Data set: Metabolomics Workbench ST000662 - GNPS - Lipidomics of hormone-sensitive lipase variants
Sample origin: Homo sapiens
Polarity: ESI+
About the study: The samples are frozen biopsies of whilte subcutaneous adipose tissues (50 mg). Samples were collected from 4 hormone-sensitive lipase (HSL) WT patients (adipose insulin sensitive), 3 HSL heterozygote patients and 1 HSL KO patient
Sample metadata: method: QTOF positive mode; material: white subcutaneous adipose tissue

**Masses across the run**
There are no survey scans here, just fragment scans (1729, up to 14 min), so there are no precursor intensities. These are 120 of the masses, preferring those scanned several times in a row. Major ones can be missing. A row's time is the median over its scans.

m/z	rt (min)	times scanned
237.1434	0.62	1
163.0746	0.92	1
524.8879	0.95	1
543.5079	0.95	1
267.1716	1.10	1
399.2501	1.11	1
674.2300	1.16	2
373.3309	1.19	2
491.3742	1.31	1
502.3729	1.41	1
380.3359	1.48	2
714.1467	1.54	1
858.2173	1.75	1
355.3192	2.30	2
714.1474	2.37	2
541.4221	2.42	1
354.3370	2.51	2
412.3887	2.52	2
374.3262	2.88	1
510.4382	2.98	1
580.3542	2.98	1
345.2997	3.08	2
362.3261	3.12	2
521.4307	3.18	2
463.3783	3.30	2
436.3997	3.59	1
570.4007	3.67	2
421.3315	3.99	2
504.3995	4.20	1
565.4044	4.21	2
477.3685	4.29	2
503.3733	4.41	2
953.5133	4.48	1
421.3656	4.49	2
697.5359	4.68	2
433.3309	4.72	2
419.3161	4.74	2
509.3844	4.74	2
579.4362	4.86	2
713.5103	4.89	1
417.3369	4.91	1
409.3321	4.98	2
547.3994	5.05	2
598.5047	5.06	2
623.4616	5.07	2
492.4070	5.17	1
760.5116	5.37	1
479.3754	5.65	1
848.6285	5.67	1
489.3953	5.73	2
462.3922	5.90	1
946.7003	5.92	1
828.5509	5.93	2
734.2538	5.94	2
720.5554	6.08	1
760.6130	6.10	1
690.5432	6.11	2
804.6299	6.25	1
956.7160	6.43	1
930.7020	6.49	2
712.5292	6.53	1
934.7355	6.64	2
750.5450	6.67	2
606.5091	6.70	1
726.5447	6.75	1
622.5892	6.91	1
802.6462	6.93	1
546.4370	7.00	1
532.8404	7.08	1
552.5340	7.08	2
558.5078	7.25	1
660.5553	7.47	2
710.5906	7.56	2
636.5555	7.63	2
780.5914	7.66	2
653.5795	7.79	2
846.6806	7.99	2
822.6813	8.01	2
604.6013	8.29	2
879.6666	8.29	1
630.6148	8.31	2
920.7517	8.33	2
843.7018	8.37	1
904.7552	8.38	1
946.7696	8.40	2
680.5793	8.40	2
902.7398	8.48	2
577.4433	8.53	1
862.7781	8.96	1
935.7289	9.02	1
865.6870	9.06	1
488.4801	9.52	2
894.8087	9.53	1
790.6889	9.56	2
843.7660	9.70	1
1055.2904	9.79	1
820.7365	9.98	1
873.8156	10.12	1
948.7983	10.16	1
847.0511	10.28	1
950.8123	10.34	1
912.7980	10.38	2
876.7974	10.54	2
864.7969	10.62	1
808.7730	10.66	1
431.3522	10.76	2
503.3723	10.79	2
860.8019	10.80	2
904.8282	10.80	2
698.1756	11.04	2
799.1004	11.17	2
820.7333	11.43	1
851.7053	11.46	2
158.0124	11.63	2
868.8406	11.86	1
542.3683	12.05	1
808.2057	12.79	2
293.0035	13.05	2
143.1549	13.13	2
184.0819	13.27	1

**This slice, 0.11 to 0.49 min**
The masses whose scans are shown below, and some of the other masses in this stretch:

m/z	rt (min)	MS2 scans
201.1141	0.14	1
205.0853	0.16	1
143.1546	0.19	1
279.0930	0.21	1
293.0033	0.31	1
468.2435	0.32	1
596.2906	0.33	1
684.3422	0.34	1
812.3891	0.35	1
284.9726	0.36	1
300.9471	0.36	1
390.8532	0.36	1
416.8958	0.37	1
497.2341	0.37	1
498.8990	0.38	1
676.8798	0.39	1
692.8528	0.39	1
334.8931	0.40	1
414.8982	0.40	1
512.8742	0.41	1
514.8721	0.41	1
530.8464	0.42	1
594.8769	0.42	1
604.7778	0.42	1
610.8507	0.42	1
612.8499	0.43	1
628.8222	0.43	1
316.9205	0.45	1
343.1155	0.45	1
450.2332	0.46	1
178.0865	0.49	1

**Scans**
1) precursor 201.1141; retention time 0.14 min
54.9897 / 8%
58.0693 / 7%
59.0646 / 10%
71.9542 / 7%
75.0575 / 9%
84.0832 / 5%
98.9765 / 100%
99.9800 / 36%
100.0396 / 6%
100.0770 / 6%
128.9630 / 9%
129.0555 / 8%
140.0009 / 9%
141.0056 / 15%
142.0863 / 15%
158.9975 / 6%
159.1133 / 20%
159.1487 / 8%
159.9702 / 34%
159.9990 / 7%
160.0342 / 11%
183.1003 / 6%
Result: Small ions: 129.0555 C6H9O3+.

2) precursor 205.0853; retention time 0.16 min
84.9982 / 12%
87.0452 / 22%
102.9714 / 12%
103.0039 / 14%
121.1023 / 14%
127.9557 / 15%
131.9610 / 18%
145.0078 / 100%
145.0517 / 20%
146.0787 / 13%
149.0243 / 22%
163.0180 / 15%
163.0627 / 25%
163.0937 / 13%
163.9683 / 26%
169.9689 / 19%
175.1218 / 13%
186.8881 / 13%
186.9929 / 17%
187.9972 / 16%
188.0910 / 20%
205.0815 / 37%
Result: Best ion formula, uncertain: C12H13O3+. Much of the strong signal is not assigned to this ion.

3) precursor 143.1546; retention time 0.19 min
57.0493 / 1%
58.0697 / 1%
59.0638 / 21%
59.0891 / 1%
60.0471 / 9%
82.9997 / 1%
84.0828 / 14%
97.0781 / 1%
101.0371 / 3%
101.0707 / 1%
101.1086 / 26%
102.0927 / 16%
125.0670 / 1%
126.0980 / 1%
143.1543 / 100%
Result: Best ion formula, uncertain: C8H19N2+. This spectrum alone may not be enough to confirm it.

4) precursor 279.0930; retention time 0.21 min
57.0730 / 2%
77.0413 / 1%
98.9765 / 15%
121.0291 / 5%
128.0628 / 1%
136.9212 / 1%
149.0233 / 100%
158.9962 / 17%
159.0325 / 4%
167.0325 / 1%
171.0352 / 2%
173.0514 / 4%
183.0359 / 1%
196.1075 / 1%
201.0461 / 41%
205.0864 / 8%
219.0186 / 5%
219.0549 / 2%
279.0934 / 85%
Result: The ion is C18H16OP+. Much of the strong signal is not assigned to this ion.

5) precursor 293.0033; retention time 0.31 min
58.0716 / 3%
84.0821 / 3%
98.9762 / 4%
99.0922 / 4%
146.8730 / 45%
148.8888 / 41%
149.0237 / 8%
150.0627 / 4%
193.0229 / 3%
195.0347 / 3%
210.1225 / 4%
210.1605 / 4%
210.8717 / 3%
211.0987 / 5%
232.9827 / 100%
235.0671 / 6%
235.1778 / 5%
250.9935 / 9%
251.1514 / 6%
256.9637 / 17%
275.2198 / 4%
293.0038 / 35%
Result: Likely inorganic or metal-containing ion.

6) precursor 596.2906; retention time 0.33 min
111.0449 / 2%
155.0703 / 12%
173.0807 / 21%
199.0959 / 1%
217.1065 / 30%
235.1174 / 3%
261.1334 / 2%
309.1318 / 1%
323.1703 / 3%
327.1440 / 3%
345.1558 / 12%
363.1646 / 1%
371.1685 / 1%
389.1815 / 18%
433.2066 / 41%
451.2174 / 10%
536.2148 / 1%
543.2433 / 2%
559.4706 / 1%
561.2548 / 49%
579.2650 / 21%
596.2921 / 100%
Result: Best ion formula, uncertain: C26H46NO14+.
Assigned peaks:
155.0703 = C8H11O3+
173.0807 = C8H13O4+
217.1065 = C10H17O5+
235.1174 = C10H19O6+
261.1334 = C12H21O6+
323.1703 = C14H27O8+
327.1440 = C16H23O7+
345.1558 = C16H25O8+
389.1815 = C18H29O9+
433.2066 = C20H33O10+
451.2174 = C20H35O11+
543.2433 = C26H39O12+ loss of 2 H2O + NH3
561.2548 = C26H41O13+ loss of H2O + NH3
579.2650 = C26H43O14+ loss of NH3
596.2921 = precursor
Structure candidates for C26H42O14 [M+NH4]+, most likely first:
O=C(O)CCCCC(=O)OCCOCCOC(=O)CCCCC(=O)OCCOCCOC(=O)CCCCC(=O)O (in silico), p=0.22
not listed, p=0.78

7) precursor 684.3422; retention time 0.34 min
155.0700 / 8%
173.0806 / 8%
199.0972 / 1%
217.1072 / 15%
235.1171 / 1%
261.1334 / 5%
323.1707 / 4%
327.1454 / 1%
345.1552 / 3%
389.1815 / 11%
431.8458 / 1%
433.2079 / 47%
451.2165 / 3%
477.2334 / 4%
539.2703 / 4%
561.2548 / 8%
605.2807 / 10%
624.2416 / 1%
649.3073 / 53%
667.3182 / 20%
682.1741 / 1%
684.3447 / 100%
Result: Likely formula C30H50O16 ([M+NH4]+, ion C30H54NO16+). Class: Carboxylic acids and derivatives.
Assigned peaks:
155.0700 = C8H11O3+
173.0806 = C8H13O4+
217.1072 = C10H17O5+
261.1334 = C12H21O6+
323.1707 = C14H27O8+
345.1552 = C16H25O8+
389.1815 = C18H29O9+
433.2079 = C20H33O10+
451.2165 = C20H35O11+
477.2334 = C22H37O11+
539.2703 = C24H43O13+
605.2807 = C28H45O14+
649.3073 = C30H49O15+ loss of H2O + NH3
667.3182 = C30H51O16+ loss of NH3
684.3447 = precursor
Structure candidates for C30H50O16 [M+NH4]+, most likely first:
O=C(O)CCCCC(=O)OCCOCCOC(=O)CCCCC(=O)OCCOCCOC(=O)CCCCC(=O)OCCOCCO (in silico), p=0.20
not listed, p=0.80

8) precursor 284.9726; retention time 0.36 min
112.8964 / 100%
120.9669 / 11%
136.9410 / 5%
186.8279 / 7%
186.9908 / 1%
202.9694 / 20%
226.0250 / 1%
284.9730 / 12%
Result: Likely inorganic or metal-containing ion.

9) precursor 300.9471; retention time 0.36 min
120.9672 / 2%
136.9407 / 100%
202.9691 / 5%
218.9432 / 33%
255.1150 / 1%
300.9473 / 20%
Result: Likely inorganic or metal-containing ion.

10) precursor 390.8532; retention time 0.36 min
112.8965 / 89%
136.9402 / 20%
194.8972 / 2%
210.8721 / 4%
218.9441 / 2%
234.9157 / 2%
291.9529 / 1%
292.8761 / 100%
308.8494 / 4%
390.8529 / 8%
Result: Likely inorganic or metal-containing ion.

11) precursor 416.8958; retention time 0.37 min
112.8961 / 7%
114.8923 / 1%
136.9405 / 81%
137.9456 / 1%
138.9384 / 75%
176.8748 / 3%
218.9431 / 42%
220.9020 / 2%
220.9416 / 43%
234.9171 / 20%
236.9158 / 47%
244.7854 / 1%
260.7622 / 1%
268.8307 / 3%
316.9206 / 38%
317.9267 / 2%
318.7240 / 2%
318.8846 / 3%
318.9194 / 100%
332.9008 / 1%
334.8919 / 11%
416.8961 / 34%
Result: Likely inorganic or metal-containing ion.

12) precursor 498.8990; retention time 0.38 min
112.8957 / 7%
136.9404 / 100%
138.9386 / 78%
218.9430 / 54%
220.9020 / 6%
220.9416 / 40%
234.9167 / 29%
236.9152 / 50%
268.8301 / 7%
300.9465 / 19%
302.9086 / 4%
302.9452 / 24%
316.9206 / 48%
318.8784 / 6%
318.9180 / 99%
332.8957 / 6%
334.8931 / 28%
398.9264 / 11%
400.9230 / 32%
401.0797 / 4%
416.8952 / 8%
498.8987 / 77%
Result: Likely salt cluster ion.

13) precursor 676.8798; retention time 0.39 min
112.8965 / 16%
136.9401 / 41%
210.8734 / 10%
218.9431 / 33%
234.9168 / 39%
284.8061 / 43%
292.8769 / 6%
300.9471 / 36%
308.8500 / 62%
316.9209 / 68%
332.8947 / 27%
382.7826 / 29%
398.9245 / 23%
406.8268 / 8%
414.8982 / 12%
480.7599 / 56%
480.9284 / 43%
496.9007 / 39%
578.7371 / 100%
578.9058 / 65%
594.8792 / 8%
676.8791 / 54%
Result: Likely inorganic or metal-containing ion.

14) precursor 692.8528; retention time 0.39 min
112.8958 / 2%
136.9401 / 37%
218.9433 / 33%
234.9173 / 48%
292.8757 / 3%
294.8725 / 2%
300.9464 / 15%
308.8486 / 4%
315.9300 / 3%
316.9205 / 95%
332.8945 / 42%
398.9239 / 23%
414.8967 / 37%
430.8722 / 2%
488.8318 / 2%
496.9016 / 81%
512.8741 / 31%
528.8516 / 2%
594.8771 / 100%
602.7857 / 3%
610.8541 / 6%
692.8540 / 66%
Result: Likely inorganic or metal-containing ion.

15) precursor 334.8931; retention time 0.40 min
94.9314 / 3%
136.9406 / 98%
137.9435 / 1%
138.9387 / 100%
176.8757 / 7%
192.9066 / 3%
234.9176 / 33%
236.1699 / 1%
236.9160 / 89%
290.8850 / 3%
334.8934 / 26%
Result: Likely inorganic or metal-containing ion.

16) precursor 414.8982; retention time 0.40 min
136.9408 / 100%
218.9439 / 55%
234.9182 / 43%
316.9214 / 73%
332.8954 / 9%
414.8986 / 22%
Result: Likely inorganic or metal-containing ion.

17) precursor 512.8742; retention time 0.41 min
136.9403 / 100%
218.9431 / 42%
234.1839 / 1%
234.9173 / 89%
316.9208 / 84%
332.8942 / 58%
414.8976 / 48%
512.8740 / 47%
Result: Likely inorganic or metal-containing ion.

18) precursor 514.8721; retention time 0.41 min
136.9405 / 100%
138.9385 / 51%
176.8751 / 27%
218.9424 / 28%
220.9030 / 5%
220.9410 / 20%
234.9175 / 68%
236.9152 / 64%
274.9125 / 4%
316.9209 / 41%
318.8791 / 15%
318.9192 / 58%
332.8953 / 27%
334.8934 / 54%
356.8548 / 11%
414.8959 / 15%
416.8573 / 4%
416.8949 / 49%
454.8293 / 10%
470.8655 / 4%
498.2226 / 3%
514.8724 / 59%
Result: Likely inorganic or metal-containing ion.

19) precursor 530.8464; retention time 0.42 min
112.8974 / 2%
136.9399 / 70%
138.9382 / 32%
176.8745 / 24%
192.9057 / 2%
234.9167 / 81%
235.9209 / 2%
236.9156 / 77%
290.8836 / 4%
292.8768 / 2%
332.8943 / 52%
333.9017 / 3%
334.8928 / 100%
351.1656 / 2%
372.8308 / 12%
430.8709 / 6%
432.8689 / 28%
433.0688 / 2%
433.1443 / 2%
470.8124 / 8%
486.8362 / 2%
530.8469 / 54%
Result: Likely inorganic or metal-containing ion.

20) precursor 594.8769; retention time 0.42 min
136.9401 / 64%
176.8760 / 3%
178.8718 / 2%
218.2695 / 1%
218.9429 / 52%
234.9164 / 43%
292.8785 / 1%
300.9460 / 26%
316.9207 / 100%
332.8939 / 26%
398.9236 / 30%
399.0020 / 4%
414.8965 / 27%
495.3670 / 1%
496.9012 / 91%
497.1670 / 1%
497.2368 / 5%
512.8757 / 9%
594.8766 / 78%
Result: Likely inorganic or metal-containing ion.

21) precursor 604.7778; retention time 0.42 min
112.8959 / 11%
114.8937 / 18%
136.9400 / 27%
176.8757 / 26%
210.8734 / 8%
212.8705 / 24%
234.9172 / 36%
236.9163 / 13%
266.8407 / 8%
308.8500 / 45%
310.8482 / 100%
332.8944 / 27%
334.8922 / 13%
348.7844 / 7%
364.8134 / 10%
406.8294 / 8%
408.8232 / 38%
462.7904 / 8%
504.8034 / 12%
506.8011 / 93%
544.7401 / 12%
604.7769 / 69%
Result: Likely inorganic or metal-containing ion.

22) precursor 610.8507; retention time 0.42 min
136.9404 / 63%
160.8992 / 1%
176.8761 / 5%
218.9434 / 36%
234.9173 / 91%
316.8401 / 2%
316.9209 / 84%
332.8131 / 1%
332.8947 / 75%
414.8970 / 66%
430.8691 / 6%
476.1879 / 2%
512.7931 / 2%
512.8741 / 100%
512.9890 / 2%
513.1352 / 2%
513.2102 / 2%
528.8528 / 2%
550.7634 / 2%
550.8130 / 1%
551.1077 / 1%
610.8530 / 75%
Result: Likely inorganic or metal-containing ion.

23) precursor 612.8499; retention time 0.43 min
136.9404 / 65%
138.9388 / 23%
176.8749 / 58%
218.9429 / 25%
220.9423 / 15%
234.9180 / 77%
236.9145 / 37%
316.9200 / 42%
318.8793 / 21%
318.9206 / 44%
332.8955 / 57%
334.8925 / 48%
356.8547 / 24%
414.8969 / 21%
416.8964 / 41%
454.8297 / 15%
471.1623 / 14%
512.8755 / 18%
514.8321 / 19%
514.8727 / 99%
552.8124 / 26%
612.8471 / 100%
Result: Likely inorganic or metal-containing ion.

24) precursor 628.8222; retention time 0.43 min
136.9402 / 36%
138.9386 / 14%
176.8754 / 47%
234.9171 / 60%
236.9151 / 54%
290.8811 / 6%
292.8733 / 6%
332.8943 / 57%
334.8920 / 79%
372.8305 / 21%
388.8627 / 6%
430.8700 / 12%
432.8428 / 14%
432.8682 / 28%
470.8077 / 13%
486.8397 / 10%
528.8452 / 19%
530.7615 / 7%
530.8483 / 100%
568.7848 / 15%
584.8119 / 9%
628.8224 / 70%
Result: Likely inorganic or metal-containing ion.

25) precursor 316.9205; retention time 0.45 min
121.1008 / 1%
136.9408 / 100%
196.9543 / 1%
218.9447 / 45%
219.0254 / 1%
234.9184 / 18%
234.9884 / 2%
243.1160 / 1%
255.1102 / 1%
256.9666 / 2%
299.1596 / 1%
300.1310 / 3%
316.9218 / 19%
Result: Likely salt cluster ion: C4H9O8PNaK2+.

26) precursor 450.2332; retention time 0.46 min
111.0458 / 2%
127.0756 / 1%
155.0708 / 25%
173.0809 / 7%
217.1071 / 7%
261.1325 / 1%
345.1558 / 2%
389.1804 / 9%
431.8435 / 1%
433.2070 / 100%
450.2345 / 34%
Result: [M+NH4]+ of C20H32O10, probably 1,4,7,14,17,20-hexaoxacyclohexacosane-8,13,21,26-tetrone, O=C1CCCCC(=O)OCCOCCOC(=O)CCCCC(=O)OCCOCCO1.
Assigned peaks:
155.0708 = C8H11O3+
173.0809 = C8H13O4+
217.1071 = C10H17O5+
389.1804 = C18H29O9+ loss of C2H7NO
433.2070 = C20H33O10+ loss of NH3
450.2345 = precursor
Structure candidates for C20H32O10 [M+NH4]+, most likely first:
1,4,7,14,17,20-hexaoxacyclohexacosane-8,13,21,26-tetrone, O=C1CCCCC(=O)OCCOCCOC(=O)CCCCC(=O)OCCOCCO1, p=0.74
not listed, p=0.26

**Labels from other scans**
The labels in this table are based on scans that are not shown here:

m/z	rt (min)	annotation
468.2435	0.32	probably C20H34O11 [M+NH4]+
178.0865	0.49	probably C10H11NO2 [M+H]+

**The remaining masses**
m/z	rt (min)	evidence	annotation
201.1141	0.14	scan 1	unknown
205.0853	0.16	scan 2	tentatively C12H13O3+ (the spectrum may be mixed)
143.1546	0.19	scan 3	tentatively C8H19N2+
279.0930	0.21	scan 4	probably C18H16OP+ (the spectrum may be mixed)
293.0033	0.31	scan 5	probably an inorganic or metal-containing ion
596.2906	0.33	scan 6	tentatively C26H46NO14+
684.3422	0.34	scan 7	probably C30H50O16 [M+NH4]+
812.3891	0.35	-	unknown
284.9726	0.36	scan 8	probably an inorganic or metal-containing ion
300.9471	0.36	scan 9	probably an inorganic or metal-containing ion
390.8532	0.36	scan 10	probably an inorganic or metal-containing ion
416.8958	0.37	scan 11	probably an inorganic or metal-containing ion
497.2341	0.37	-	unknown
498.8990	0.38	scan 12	probably a salt cluster ion
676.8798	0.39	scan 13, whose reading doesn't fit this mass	unknown
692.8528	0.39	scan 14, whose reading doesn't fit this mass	unknown
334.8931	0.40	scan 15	probably an inorganic or metal-containing ion
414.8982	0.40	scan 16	probably an inorganic or metal-containing ion
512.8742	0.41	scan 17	probably an inorganic or metal-containing ion
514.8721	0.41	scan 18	probably an inorganic or metal-containing ion
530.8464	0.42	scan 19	probably an inorganic or metal-containing ion
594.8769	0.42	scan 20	probably an inorganic or metal-containing ion
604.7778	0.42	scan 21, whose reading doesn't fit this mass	unknown
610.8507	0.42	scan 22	probably an inorganic or metal-containing ion
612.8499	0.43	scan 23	probably an inorganic or metal-containing ion
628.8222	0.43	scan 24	probably an inorganic or metal-containing ion
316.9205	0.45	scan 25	probably a salt cluster ion
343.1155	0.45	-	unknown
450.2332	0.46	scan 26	likely 1,4,7,14,17,20-hexaoxacyclohexacosane-8,13,21,26-tetrone, C20H32O10 [M+NH4]+, usually a lab contaminant